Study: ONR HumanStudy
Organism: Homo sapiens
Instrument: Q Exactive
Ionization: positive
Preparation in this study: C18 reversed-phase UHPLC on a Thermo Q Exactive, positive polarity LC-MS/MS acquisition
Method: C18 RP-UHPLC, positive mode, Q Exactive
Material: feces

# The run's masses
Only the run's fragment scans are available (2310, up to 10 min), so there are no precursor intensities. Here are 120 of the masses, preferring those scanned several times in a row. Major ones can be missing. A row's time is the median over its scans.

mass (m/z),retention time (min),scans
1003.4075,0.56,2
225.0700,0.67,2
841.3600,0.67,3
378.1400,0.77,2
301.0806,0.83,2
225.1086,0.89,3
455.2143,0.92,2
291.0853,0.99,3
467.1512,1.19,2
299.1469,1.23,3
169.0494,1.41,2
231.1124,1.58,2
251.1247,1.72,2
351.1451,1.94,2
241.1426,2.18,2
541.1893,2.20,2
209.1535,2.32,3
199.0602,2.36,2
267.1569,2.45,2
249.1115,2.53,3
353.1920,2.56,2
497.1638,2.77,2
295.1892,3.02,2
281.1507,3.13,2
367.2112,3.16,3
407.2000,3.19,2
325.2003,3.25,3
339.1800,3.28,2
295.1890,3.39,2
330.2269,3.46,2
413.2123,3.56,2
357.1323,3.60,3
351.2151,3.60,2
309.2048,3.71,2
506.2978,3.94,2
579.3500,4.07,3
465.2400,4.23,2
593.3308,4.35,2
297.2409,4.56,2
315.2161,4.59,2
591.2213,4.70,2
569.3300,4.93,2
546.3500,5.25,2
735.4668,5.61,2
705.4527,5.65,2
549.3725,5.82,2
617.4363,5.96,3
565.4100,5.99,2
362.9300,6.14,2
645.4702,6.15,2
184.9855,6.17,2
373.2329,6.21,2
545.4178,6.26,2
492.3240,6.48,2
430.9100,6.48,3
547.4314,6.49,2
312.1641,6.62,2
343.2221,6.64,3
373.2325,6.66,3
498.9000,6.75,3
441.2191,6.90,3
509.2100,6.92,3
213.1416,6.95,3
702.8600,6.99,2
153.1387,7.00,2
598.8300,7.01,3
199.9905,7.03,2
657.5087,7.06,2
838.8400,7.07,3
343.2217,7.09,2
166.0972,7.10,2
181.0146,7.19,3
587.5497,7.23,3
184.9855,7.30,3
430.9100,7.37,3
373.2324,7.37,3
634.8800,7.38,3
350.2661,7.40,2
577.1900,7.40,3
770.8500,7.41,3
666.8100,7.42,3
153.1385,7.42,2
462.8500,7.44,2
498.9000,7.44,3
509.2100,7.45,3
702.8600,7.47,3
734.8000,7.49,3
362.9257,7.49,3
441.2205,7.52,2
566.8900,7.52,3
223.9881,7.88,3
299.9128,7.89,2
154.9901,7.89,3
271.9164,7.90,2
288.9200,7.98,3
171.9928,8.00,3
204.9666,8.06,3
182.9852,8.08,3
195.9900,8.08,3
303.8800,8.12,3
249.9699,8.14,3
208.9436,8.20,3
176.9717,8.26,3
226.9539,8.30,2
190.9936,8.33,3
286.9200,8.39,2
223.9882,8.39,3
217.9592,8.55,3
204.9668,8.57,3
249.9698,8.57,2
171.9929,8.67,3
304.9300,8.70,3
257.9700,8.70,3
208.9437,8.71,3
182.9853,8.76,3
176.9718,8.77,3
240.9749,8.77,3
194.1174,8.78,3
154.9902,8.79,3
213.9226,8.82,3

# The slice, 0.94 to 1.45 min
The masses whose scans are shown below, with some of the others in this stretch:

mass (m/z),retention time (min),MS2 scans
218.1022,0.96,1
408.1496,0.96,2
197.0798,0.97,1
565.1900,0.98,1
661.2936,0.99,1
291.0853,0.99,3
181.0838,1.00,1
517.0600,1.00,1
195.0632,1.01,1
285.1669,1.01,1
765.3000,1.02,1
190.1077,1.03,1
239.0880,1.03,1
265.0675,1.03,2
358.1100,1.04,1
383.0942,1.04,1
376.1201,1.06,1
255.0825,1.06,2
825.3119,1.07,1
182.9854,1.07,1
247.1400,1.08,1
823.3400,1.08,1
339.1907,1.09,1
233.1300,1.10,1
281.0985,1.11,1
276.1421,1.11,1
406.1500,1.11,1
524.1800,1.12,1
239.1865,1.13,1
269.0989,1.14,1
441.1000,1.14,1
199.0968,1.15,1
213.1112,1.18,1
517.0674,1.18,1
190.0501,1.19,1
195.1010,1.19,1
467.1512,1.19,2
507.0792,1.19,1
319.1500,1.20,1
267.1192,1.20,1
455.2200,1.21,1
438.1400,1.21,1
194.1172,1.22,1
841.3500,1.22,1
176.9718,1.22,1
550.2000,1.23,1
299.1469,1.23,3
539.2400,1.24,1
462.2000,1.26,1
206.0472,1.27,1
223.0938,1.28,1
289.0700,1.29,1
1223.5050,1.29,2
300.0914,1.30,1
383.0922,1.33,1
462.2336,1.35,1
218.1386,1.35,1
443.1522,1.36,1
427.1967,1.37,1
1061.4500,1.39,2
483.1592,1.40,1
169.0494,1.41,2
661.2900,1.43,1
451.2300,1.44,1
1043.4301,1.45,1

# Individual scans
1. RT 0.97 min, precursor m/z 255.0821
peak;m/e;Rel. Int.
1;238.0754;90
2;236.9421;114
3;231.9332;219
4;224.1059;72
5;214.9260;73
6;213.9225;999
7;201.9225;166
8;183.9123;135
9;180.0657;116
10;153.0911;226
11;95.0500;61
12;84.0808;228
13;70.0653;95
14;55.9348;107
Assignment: Fragments with one fitting formula: 95.0500 C6H7O+.

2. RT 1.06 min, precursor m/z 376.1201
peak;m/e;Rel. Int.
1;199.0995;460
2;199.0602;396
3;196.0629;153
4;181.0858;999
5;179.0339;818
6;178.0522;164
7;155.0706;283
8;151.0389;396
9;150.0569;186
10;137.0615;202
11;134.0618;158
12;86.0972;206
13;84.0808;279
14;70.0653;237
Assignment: Fragments with one fitting formula: 155.0706 C8H11O3+, 86.0972 C5H12N+, 84.0808 C5H10N+, 70.0653 C4H8N+.

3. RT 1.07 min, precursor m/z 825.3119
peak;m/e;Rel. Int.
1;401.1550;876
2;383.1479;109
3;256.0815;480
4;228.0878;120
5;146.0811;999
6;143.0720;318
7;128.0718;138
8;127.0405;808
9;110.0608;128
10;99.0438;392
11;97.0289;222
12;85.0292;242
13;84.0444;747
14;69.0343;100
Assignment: Fragments with one fitting formula: 146.0811 C6H12NO3+, 110.0608 C6H8NO+, 97.0289 C5H5O2+, 85.0292 C4H5O2+, 84.0444 C4H6NO+, 69.0343 C4H5O+.

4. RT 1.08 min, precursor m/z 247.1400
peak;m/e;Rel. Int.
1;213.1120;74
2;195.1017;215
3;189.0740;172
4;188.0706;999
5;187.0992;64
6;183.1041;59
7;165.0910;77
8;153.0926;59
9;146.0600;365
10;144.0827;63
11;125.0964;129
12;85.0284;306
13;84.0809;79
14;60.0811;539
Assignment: Fragments with one fitting formula: 85.0284 C4H5O2+, 84.0809 C5H10N+, 60.0811 C3H10N+.

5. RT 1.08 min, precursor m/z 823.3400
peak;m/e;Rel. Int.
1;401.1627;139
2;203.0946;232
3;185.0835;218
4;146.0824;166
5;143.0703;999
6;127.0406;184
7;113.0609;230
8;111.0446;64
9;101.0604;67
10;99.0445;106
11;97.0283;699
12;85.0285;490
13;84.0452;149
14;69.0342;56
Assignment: Fragments with one fitting formula: 111.0446 C6H7O2+, 101.0604 C5H9O2+, 99.0445 C5H7O2+, 85.0285 C4H5O2+, 84.0452 C4H6NO+, 69.0342 C4H5O+.

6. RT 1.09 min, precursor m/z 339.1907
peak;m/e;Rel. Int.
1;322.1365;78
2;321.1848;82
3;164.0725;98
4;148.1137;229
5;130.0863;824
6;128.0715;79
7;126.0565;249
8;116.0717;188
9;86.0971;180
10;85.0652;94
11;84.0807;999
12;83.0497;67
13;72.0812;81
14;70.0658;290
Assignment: Candidate ion formulas, none certain: C17H27N2O5+, score 0.38. Fragments with one fitting formula: 128.0715 C6H10NO2+, 116.0717 C5H10NO2+, 86.0971 C5H12N+, 85.0652 C5H9O+, 84.0807 C5H10N+, 83.0497 C5H7O+, 72.0812 C4H10N+, 70.0658 C4H8N+.

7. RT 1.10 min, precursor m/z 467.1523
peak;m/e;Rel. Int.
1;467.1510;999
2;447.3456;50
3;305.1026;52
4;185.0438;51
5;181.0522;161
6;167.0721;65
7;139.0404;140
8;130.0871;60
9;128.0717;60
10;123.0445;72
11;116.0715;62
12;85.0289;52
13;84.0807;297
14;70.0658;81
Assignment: Fragments with one fitting formula: 130.0871 C6H12NO2+, 123.0445 C7H7O2+, 116.0715 C5H10NO2+, 85.0289 C4H5O2+, 84.0807 C5H10N+, 70.0658 C4H8N+.

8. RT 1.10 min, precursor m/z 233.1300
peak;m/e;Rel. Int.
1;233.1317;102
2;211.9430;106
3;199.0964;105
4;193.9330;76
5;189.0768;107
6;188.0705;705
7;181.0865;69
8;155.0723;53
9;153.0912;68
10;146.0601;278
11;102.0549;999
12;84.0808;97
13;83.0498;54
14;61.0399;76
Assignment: [M+H]+ of C13H16N2O2; best candidate, uncertain: 2-(dimethylamino)-3-(1H-indol-3-yl)propanoic acid, CN(C)C(Cc1c[nH]c2ccccc12)C(=O)O.
Ranked candidates for C13H16N2O2 [M+H]+: 2-(dimethylamino)-3-(1H-indol-3-yl)propanoic acid, CN(C)C(Cc1c[nH]c2ccccc12)C(=O)O 69%; none of these 31%
Assigned peaks: m/z 188.0705 C11H10NO2+; m/z 153.0912 C9H13O2+; m/z 146.0601 C9H8NO+; m/z 102.0549 C4H8NO2+; m/z 84.0808 C5H10N+; m/z 83.0498 C5H7O+

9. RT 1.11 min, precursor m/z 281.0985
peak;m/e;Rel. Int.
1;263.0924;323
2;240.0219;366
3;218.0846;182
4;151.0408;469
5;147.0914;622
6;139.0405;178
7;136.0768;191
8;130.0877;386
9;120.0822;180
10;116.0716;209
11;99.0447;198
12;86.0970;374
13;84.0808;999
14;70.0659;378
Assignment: Fragments with one fitting formula: 116.0716 C5H10NO2+, 99.0447 C5H7O2+, 70.0659 C4H8N+.

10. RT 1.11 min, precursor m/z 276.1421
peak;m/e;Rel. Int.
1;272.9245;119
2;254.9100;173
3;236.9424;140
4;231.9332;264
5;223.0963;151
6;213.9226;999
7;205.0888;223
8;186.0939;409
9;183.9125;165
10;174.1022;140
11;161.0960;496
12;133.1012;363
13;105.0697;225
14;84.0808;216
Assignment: Best ion formula, uncertain: C12H22NO6+. The call may need more than this one scan. Some main peaks are unassigned, so the spectrum may be mixed.

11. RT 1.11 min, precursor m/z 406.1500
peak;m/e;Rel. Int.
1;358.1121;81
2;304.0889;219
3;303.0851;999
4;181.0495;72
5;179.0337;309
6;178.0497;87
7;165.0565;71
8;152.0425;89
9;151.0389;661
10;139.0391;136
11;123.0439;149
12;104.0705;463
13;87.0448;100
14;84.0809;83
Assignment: Ion C20H24NO8+, likely [M+H]+ of C20H23NO8; structure open.
Ranked candidates for C20H23NO8 [M+H]+: O=C(O)CCCNCc1c(O)cc(O)c2c1OC(c1ccc(O)c(O)c1)C(O)C2 (in silico) 20%; none of these 80%
Assigned peaks: m/z 303.0851 C16H15O6+; m/z 181.0495 C9H9O4+; m/z 179.0337 C9H7O4+; m/z 178.0497 C9H8NO3+; m/z 151.0389 C8H7O3+; m/z 139.0391 C7H7O3+; m/z 123.0439 C7H7O2+; m/z 104.0705 C4H10NO2+; m/z 87.0448 C4H7O2+; m/z 84.0809 C5H10N+

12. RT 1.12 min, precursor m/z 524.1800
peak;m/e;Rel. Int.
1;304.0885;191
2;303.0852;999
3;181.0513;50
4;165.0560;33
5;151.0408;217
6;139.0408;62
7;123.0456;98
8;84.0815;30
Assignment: Composition C24H30NO12+; not identified further.
Assigned peaks: m/z 303.0852 C16H15O6+

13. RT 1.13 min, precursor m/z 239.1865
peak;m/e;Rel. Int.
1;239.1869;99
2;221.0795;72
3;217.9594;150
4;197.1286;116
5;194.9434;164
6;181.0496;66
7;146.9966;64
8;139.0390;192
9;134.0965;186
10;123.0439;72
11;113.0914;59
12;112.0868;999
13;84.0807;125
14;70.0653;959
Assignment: Fragments with one fitting formula: 134.0965 C9H12N+, 84.0807 C5H10N+, 70.0653 C4H8N+.

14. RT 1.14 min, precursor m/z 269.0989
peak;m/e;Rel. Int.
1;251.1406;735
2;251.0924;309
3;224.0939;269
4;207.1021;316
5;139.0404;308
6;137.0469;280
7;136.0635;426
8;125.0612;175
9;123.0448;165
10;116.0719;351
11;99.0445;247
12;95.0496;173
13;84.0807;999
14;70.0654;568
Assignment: Fragments with one fitting formula: 99.0445 C5H7O2+, 95.0496 C6H7O+, 84.0807 C5H10N+.

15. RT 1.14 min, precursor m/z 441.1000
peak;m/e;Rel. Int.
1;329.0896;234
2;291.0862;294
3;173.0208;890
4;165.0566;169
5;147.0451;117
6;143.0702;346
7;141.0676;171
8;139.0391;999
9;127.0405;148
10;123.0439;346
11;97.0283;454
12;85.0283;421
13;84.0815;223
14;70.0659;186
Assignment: Fragments with one fitting formula: 85.0283 C4H5O2+, 84.0815 C5H10N+, 70.0659 C4H8N+.

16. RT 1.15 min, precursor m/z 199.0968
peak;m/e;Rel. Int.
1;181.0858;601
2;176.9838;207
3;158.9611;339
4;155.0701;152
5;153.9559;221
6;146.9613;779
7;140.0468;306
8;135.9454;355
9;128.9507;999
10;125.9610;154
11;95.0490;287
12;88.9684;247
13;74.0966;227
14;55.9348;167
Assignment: Composition C10H15O4+; not identified further. This scan alone may not settle the call. Some main peaks are unassigned, so the spectrum may be mixed.

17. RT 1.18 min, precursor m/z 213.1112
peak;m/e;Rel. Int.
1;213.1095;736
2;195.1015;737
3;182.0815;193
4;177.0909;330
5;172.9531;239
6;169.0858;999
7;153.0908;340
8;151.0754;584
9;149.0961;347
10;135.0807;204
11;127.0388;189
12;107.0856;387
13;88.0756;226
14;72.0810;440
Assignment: Mass differences fit H2O to 195.1015, 2 H2O to 177.0909, C2H4O2 to 153.0908, CH2O2 + H2O to 149.0961. Fragments with one fitting formula: 107.0856 C8H11+, 88.0756 C4H10NO+, 72.0810 C4H10N+.

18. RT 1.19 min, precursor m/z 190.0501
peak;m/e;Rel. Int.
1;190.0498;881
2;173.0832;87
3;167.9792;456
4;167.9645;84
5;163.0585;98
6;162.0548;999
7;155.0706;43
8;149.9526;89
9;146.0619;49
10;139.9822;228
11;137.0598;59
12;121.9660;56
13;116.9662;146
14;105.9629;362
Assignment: Composition C10H8NO3+; not identified further. This scan alone may not settle the call.

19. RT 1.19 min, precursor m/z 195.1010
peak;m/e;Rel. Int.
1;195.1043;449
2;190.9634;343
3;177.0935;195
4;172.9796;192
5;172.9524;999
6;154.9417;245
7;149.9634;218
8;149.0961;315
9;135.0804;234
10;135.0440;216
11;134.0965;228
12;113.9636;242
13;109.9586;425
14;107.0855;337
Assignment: Mass differences fit CH2O2 to 149.0961, C2H4O2 to 135.0804. Fragments with one fitting formula: 134.0965 C9H12N+, 107.0855 C8H11+.

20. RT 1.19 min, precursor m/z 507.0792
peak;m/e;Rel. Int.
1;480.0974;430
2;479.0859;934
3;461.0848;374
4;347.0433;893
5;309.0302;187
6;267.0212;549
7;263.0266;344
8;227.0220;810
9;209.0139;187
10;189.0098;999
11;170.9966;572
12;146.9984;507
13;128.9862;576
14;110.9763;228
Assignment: Likely metal adduct ion.

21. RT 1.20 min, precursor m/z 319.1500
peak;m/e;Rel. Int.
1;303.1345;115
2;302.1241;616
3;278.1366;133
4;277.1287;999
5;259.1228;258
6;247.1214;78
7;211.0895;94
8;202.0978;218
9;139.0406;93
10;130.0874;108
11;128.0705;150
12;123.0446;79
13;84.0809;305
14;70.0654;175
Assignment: Candidate ion formulas, none certain: C13H23N2O7+, score 0.75. Assuming C13H23N2O7+: fragments: 302.1241 C13H20NO7+, 277.1287 C12H21O7+, 128.0705 C6H10NO2+, 123.0446 C7H7O2+, 84.0809 C5H10N+, 70.0654 C4H8N+. Mass differences fit NH3 to 302.1241.

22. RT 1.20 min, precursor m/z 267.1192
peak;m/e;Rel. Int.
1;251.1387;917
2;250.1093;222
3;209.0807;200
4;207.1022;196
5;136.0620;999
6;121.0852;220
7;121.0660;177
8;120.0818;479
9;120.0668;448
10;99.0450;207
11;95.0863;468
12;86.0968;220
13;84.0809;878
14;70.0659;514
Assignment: Fragments with one fitting formula: 120.0818 C8H10N+, 99.0450 C5H7O2+, 95.0863 C7H11+, 70.0659 C4H8N+.

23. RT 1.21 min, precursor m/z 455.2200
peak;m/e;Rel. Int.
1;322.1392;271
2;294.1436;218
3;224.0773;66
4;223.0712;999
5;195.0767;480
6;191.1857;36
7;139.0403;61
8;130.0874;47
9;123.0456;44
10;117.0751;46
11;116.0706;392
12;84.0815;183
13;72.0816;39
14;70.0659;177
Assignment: Fragments with one fitting formula: 116.0706 C5H10NO2+, 84.0815 C5H10N+, 70.0659 C4H8N+.

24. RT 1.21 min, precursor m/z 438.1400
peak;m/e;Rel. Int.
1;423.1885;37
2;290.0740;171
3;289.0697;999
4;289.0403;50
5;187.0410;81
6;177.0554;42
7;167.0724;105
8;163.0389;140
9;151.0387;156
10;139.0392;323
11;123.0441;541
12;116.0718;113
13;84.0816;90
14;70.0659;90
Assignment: Ion C20H24NO10+, likely [M+NH4]+ of C20H20O10; structure open.
Assigned peaks: m/z 289.0697 C15H13O6+; m/z 177.0554 C10H9O3+; m/z 167.0724 C12H9N+•; m/z 163.0389 C9H7O3+; m/z 151.0387 C8H7O3+; m/z 139.0392 C7H7O3+; m/z 123.0441 C7H7O2+

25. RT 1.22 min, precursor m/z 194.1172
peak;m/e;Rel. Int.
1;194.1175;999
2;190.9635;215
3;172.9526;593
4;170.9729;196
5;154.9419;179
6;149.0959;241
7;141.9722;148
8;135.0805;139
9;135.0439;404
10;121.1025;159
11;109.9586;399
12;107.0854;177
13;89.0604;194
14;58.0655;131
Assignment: Ion C11H16NO2+, likely [M+H]+ of C11H15NO2; structure open.

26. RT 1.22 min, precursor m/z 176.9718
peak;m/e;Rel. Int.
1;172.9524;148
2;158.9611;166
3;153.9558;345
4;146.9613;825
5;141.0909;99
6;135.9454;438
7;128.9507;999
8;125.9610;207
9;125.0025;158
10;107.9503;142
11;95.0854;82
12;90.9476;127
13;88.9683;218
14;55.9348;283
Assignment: Likely inorganic or metal-containing ion.

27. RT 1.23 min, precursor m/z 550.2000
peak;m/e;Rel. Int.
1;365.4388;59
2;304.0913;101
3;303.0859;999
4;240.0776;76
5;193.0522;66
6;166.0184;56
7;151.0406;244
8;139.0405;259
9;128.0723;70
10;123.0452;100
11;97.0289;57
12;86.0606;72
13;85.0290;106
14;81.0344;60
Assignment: Fragments with one fitting formula: 97.0289 C5H5O2+, 86.0606 C4H8NO+, 85.0290 C4H5O2+, 81.0344 C5H5O+.

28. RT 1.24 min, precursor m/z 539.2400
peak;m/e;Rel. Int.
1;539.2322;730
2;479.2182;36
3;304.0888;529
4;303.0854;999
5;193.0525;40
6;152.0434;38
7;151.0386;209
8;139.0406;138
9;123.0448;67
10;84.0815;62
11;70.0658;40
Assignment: Fragments with one fitting formula: 123.0448 C7H7O2+, 84.0815 C5H10N+.

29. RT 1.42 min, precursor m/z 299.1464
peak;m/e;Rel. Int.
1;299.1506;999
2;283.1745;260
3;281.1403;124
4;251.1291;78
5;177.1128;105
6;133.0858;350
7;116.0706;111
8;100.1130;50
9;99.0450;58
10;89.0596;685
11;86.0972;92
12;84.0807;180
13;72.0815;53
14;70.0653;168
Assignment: Fragments with one fitting formula: 116.0706 C5H10NO2+, 99.0450 C5H7O2+, 89.0596 C4H9O2+, 86.0972 C5H12N+, 84.0807 C5H10N+, 72.0815 C4H10N+, 70.0653 C4H8N+.

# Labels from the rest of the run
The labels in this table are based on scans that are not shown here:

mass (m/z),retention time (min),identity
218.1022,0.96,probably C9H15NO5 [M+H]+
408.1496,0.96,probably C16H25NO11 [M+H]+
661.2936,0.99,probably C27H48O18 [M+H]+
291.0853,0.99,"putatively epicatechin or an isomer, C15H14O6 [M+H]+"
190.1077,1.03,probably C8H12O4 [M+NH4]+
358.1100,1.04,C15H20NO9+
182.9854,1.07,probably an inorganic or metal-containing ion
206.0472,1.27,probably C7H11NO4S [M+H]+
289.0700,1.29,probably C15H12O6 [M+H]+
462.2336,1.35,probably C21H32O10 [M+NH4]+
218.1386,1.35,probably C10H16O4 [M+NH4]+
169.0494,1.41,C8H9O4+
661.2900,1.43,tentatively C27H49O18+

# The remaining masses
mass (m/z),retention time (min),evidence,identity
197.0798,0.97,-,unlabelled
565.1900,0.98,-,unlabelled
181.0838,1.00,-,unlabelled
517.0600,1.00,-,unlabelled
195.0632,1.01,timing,probably [M+Na]+ of the molecule that gives 190.1077 (C8H12O4)
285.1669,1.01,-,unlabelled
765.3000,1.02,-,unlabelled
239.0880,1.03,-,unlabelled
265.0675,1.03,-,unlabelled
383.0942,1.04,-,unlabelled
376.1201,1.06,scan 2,unlabelled
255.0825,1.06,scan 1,unlabelled
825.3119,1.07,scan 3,unlabelled
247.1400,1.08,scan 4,unlabelled
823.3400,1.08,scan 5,unlabelled
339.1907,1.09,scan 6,unlabelled
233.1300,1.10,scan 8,"tentatively 2-(dimethylamino)-3-(1H-indol-3-yl)propanoic acid, C13H16N2O2 [M+H]+"
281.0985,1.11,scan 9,unlabelled
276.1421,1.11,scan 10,tentatively C12H22NO6+ (the spectrum may be mixed)
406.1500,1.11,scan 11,probably C20H23NO8 [M+H]+
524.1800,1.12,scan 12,C24H30NO12+
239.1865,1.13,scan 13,unlabelled
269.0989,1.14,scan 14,unlabelled
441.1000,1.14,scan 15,unlabelled
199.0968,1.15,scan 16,probably C10H15O4+ (the spectrum may be mixed)
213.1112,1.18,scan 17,unlabelled
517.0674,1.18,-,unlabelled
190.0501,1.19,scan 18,probably C10H8NO3+
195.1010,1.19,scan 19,unlabelled
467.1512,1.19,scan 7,unlabelled
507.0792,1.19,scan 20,probably a metal adduct ion
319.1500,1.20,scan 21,unlabelled
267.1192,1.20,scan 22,unlabelled
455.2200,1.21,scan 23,unlabelled
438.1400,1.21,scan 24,probably C20H20O10 [M+NH4]+
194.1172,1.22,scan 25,probably C11H15NO2 [M+H]+
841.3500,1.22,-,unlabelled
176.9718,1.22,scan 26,probably an inorganic or metal-containing ion
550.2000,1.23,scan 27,unlabelled
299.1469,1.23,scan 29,unlabelled
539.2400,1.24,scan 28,unlabelled
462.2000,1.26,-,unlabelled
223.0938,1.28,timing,probably [M+Na]+ of the molecule that gives 218.1386 (C10H16O4)
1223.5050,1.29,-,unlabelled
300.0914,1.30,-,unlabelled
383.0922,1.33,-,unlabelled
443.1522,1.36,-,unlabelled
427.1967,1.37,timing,probably [M+H-H2O]+ of the molecule that gives 462.2336 (C21H32O10)
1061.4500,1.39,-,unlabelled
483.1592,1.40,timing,probably [M+K]+ of the molecule that gives 462.2336 (C21H32O10)
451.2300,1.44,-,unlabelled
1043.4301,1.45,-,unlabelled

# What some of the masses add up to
- At 1.03 min, 2 masses probably come from one molecule, C8H12O4: 190.1077 [M+NH4]+ and 195.0632 [M+Na]+.
- At 1.35 min, 3 masses probably come from one molecule, C21H32O10: 462.2336 [M+NH4]+, 483.1592 [M+K]+ and 427.1967 [M+H-H2O]+.
- At 1.35 min, 2 masses probably come from one molecule, C10H16O4: 218.1386 [M+NH4]+ and 223.0938 [M+Na]+.